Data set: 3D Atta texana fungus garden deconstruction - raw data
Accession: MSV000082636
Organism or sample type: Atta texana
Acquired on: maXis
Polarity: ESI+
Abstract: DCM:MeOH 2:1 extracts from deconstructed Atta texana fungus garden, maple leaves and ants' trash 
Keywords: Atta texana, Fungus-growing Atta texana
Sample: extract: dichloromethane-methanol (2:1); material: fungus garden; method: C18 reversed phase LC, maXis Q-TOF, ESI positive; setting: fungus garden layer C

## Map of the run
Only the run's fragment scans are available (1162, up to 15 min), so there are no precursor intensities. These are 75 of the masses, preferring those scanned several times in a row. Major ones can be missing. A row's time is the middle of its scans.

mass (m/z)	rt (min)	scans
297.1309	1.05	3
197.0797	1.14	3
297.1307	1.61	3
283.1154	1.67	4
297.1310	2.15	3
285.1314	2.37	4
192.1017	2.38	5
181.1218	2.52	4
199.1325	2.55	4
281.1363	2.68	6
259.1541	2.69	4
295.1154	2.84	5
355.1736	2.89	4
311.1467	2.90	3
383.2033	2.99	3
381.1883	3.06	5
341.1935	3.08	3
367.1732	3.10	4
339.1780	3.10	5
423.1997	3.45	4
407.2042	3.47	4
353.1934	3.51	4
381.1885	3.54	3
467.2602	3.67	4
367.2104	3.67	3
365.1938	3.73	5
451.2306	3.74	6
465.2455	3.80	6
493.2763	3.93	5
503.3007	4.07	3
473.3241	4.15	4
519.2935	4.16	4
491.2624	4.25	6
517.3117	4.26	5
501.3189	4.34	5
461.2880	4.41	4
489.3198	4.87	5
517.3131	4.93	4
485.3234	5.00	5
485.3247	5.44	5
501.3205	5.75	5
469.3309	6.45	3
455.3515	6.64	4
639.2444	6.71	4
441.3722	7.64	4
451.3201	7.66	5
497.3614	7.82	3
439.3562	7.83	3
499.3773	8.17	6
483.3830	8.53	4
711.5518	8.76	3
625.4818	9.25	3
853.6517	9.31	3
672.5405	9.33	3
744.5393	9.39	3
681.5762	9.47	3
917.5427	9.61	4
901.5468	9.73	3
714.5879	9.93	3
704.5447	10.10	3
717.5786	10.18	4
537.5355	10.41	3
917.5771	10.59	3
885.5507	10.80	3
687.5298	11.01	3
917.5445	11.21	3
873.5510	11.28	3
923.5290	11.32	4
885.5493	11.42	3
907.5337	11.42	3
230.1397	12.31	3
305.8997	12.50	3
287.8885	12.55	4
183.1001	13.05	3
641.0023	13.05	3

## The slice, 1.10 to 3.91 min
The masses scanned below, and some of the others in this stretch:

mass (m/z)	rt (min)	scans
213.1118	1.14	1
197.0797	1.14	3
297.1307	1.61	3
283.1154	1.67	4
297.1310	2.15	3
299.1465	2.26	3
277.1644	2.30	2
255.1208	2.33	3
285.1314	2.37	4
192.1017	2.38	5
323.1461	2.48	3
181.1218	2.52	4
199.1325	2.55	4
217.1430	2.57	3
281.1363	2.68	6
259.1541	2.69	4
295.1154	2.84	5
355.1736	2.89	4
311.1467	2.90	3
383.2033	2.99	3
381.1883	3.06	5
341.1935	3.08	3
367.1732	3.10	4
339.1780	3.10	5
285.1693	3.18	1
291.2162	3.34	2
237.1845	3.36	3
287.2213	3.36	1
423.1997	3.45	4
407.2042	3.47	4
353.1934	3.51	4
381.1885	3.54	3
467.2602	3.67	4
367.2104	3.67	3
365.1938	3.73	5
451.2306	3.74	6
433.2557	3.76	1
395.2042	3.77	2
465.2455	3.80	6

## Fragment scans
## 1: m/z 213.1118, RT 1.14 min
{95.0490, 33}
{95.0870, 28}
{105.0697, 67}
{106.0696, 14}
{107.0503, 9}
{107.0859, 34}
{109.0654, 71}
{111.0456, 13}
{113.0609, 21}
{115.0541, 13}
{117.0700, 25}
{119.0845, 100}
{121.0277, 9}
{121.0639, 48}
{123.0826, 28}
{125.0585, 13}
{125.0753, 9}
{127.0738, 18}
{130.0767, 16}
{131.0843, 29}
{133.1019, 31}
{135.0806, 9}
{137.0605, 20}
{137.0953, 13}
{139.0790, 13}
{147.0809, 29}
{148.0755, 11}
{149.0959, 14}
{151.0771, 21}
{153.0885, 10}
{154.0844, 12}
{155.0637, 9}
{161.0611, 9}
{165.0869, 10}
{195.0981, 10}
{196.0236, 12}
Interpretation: Ion formula C11H17O4+; adduct and structure open.
Assigned peaks: m/z 149.0959 C10H13O+ (loss of CH2O2 + H2O); m/z 147.0809 C10H11O+; m/z 137.0953 C9H13O+ (loss of C2H4O3); m/z 137.0605 C8H9O2+ (loss of C3H8O2); m/z 135.0806 C9H11O+ (loss of C2H6O3); m/z 130.0767 C10H10+•; m/z 121.0639 C8H9O+ (loss of C3H8O3); m/z 119.0845 C9H11+ (loss of C2H6O4); m/z 117.0700 C9H9+; m/z 115.0541 C9H7+; m/z 109.0654 C7H9O+; m/z 107.0859 C8H11+; m/z 105.0697 C8H9+; m/z 95.0490 C6H7O+

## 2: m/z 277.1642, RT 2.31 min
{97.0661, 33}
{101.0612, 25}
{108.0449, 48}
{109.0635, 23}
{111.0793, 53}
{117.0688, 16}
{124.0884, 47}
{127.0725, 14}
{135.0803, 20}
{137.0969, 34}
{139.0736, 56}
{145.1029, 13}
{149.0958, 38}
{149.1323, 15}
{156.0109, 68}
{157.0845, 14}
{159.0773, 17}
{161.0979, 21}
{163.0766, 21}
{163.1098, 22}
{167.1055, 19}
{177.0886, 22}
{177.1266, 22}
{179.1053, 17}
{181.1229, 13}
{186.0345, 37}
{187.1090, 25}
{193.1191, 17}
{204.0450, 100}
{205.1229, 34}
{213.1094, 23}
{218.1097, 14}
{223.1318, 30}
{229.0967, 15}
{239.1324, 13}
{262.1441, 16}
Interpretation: Ion formula probably C13H25O6+. This ion alone may not settle the call. Some main peaks are unassigned, so the spectrum may be mixed.

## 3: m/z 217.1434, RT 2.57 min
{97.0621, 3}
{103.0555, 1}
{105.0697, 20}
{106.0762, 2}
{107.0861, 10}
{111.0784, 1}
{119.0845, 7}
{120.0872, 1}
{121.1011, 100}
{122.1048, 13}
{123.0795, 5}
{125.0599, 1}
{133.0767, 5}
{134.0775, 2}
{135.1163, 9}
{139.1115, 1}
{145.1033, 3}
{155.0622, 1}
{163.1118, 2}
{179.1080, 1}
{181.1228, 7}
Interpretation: C11H21O4+; most likely C11H20O4 as [M+H]+. No structure assigned.
Assigned peaks: m/z 181.1228 C11H17O2+ (loss of 2 H2O); m/z 135.1163 C10H15+; m/z 123.0795 C8H11O+; m/z 119.0845 C9H11+; m/z 107.0861 C8H11+; m/z 105.0697 C8H9+

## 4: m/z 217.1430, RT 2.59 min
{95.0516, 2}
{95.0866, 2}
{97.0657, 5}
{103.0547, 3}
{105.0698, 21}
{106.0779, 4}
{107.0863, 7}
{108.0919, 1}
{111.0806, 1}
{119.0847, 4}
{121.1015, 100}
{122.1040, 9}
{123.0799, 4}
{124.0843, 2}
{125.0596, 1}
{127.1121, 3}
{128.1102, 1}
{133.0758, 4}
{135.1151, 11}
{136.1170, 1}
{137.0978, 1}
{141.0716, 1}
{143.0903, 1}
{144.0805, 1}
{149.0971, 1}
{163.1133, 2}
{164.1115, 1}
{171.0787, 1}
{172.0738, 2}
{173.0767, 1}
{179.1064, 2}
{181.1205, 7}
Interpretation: C11H21O4+; most likely C11H20O4 as [M+H]+. No structure assigned.
Assigned peaks: m/z 119.0847 C9H11+; m/z 107.0863 C8H11+; m/z 105.0698 C8H9+

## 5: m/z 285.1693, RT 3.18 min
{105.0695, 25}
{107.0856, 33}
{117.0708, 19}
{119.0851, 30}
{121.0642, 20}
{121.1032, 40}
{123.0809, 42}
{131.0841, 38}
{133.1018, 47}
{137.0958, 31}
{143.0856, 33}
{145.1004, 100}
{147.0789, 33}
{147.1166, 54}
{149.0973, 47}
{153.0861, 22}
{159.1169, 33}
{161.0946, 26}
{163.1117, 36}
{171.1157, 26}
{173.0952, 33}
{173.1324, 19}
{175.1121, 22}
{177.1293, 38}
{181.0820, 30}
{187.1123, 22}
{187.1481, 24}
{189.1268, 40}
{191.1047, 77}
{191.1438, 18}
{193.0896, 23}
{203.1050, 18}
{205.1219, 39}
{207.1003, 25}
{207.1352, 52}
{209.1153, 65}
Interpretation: C15H25O5+; most likely C15H24O5 as [M+H]+. No structure assigned.
Assigned peaks: m/z 205.1219 C13H17O2+; m/z 191.1438 C13H19O+ (loss of C2H6O4); m/z 189.1268 C13H17O+; m/z 187.1481 C14H19+; m/z 187.1123 C13H15O+; m/z 175.1121 C12H15O+; m/z 173.1324 C13H17+; m/z 173.0952 C12H13O+; m/z 171.1157 C13H15+; m/z 163.1117 C11H15O+; m/z 159.1169 C12H15+; m/z 147.1166 C11H15+; m/z 143.0856 C11H11+; m/z 137.0958 C9H13O+; m/z 123.0809 C8H11O+; m/z 121.0642 C8H9O+; m/z 119.0851 C9H11+; m/z 117.0708 C9H9+; m/z 107.0856 C8H11+; m/z 105.0695 C8H9+

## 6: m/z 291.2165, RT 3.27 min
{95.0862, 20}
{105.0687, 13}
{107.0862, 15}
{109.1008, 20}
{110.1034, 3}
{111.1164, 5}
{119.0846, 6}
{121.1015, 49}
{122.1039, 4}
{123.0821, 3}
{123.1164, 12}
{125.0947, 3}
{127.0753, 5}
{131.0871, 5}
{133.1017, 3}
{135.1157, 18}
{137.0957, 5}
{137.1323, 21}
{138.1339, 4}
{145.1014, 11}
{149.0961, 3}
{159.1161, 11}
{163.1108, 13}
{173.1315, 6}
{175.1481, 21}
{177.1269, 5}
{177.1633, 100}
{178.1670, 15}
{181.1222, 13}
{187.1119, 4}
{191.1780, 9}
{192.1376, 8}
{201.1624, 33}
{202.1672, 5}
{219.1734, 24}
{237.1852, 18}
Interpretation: C15H31O5+; most likely C15H30O5 as [M+H]+. No structure assigned.
Assigned peaks: m/z 237.1852 C15H25O2+ (loss of 3 H2O); m/z 219.1734 C15H23O+; m/z 177.1633 C13H21+; m/z 177.1269 C12H17O+; m/z 175.1481 C13H19+; m/z 173.1315 C13H17+; m/z 159.1161 C12H15+; m/z 137.1323 C10H17+; m/z 137.0957 C9H13O+; m/z 135.1157 C10H15+; m/z 127.0753 C7H11O2+; m/z 123.1164 C9H15+; m/z 119.0846 C9H11+; m/z 111.1164 C8H15+; m/z 109.1008 C8H13+; m/z 107.0862 C8H11+; m/z 95.0862 C7H11+

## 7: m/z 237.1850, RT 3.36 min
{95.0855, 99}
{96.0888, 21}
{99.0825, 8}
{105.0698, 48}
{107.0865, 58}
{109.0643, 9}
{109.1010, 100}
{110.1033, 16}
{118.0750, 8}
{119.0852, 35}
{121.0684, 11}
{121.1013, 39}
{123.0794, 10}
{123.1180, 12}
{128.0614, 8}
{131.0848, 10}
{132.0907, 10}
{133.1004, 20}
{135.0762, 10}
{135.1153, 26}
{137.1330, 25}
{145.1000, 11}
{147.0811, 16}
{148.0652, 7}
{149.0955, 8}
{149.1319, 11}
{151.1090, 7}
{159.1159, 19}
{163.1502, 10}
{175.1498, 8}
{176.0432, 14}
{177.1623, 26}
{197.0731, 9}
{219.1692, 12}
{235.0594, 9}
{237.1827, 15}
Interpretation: Ion formula C15H25O2+; adduct and structure open.
Assigned peaks: m/z 237.1827 precursor; m/z 159.1159 C12H15+; m/z 149.1319 C11H17+ (loss of C4H8O2); m/z 149.0955 C10H13O+ (loss of C5H12O); m/z 137.1330 C10H17+; m/z 123.0794 C8H11O+; m/z 119.0852 C9H11+; m/z 109.1010 C8H13+; m/z 109.0643 C7H9O+; m/z 105.0698 C8H9+; m/z 95.0855 C7H11+

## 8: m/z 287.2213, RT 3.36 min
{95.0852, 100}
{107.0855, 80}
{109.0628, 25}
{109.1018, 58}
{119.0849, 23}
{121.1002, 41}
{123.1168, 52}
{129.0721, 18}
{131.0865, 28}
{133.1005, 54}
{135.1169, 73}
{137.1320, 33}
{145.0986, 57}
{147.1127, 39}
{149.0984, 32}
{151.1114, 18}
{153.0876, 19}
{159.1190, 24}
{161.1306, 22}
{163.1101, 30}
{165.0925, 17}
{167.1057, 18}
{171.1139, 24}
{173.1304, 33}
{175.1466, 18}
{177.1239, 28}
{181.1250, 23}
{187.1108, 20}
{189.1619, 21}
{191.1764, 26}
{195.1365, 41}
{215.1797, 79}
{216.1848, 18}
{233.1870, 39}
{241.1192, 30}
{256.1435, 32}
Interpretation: Ion formula C16H31O4+; adduct and structure open.

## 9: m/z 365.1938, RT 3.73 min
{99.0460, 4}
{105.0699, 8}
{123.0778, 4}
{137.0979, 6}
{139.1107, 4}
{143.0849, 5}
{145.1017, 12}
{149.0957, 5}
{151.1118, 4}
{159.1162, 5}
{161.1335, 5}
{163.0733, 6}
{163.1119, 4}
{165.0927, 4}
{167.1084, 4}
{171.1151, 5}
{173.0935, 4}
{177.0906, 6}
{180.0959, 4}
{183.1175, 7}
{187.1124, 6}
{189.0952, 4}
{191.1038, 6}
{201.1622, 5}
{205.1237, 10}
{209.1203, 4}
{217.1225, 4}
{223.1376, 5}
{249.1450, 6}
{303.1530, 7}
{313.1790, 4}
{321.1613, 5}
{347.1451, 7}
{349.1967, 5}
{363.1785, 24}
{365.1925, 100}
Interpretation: Ion formula probably C18H30NaO6+. This scan alone may not settle the call.

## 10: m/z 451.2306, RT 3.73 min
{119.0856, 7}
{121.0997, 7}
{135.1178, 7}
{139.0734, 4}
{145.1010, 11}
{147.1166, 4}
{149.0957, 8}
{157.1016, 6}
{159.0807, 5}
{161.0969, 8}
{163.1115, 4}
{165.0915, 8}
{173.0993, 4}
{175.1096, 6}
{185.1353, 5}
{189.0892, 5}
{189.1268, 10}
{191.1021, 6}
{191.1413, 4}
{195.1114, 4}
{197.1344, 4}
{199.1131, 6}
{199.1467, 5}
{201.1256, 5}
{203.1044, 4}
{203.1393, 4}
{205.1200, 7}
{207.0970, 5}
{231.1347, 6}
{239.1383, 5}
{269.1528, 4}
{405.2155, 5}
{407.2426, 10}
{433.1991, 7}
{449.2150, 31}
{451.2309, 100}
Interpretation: Ion formula C22H36NaO8+; adduct and structure open. This scan alone may not settle the call.

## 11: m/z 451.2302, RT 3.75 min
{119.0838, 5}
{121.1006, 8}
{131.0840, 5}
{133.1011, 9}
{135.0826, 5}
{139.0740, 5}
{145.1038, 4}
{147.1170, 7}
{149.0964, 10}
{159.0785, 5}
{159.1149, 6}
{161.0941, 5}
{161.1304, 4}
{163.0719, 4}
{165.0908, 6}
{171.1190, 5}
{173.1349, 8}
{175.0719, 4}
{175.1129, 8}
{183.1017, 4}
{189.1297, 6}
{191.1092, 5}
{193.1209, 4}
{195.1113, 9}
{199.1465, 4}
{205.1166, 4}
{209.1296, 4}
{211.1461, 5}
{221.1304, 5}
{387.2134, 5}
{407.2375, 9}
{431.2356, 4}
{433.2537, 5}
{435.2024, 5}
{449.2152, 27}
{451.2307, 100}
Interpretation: Ion formula probably C22H36NaO8+.

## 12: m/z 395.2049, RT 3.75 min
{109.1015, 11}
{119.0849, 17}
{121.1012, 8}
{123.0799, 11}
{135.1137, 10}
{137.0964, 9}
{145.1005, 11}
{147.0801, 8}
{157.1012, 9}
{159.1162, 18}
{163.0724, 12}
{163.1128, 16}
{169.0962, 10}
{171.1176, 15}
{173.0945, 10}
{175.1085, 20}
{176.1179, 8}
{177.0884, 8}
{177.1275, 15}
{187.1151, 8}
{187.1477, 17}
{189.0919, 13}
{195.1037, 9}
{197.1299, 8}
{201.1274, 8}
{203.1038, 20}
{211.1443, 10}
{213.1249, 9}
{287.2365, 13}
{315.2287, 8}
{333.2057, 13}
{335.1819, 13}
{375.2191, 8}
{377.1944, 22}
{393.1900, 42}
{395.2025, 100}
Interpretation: Precursor loses H2O to 377.1944. By mass alone: 159.1162 C12H15+, 157.1012 C12H13+, 137.0964 C9H13O+, 119.0849 C9H11+, 109.1015 C8H13+.

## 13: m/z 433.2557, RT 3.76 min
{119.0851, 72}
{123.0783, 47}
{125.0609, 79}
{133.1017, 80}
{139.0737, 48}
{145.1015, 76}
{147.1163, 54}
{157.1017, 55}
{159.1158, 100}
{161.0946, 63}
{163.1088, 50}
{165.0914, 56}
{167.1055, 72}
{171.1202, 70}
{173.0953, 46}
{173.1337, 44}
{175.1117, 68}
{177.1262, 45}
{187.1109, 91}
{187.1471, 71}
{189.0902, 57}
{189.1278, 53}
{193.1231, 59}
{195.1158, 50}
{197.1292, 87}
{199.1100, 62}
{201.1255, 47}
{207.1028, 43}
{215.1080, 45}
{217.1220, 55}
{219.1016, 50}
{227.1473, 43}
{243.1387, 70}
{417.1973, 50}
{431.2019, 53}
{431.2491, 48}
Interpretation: Ion formula C25H37O6+; adduct and structure open. This scan alone may not settle the call.

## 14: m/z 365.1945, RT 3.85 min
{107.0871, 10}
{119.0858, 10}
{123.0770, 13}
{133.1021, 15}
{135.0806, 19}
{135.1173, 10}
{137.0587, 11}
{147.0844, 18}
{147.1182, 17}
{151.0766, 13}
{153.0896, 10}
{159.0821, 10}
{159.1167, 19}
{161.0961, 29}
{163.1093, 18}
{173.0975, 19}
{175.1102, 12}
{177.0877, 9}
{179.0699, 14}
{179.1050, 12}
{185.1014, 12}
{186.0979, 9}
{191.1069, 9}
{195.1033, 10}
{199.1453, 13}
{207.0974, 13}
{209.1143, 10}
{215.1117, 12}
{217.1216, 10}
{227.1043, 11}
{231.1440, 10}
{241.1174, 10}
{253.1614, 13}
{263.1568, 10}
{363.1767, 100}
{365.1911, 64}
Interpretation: By mass alone: 159.1167 C12H15+, 135.1173 C10H15+, 135.0806 C9H11O+, 119.0858 C9H11+.

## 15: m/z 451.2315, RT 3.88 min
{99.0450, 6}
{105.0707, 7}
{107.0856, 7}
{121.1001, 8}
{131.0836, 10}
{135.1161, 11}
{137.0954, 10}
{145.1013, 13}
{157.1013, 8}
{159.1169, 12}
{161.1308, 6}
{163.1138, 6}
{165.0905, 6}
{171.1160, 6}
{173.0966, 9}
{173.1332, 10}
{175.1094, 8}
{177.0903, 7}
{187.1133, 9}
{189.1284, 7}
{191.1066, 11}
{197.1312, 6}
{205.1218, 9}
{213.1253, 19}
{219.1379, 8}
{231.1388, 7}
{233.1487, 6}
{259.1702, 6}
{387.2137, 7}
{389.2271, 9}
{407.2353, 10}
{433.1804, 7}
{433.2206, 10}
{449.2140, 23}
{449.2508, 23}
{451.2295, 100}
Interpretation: Ion formula probably C24H35O8+.
Possible structures for C24H34O8 [M+H]+ (probability): 0.14 Ajugalide C, CC(=O)OCC12C(OC(C)=O)CC(C)C(C)(CC(O)C3=CC(=O)OC3)C1CCCC21CO1; 0.86 something else
Assigned peaks: m/z 451.2295 precursor; m/z 433.2206 C24H33O7+ (loss of H2O); m/z 259.1702 C17H23O2+; m/z 231.1388 C15H19O2+; m/z 219.1379 C14H19O2+; m/z 205.1218 C13H17O2+; m/z 191.1066 C12H15O2+; m/z 177.0903 C11H13O2+; m/z 173.1332 C13H17+; m/z 173.0966 C12H13O+; m/z 171.1160 C13H15+; m/z 165.0905 C10H13O2+; m/z 159.1169 C12H15+; m/z 157.1013 C12H13+; m/z 137.0954 C9H13O+; m/z 135.1161 C10H15+; m/z 107.0856 C8H11+; m/z 105.0707 C8H9+

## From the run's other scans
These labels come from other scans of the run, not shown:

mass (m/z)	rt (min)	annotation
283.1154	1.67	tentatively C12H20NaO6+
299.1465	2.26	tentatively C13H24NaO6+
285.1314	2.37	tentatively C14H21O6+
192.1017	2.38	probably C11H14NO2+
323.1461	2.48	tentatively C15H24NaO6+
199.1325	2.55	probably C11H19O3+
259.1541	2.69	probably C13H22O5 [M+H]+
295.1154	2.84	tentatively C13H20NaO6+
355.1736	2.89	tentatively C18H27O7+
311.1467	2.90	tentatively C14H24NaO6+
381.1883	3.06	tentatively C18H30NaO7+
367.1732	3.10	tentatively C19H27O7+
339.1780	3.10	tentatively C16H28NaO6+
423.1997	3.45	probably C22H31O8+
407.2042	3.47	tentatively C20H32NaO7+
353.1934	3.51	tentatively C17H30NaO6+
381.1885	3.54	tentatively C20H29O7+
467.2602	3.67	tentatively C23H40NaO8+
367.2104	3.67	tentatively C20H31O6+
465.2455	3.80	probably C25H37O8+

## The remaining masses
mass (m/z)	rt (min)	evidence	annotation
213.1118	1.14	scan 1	C11H17O4+
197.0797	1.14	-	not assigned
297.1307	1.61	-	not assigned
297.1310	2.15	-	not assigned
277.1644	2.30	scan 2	tentatively C13H25O6+ (the spectrum may be mixed)
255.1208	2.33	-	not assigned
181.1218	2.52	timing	probably [M+H-2H2O]+ of the molecule that gives 217.1430 (C11H20O4)
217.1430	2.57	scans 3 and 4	probably C11H20O4 [M+H]+
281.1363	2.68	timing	probably [M+Na]+ of the molecule that gives 259.1541 (C13H22O5)
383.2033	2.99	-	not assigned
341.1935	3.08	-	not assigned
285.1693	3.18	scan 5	probably C15H24O5 [M+H]+
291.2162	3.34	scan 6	probably C15H30O5 [M+H]+
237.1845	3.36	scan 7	C15H25O2+
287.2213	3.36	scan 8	probably C16H31O4+
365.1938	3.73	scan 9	tentatively C18H30NaO6+
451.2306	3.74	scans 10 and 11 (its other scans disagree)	probably C22H36NaO8+
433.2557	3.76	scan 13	probably C25H37O6+
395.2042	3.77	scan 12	not assigned

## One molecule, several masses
- At 2.57 min, 2 masses probably come from one molecule, C11H20O4: 217.1430 [M+H]+ and 181.1218 [M+H-2H2O]+.
- At 2.69 min, 2 masses probably come from one molecule, C13H22O5: 259.1541 [M+H]+ and 281.1363 [M+Na]+.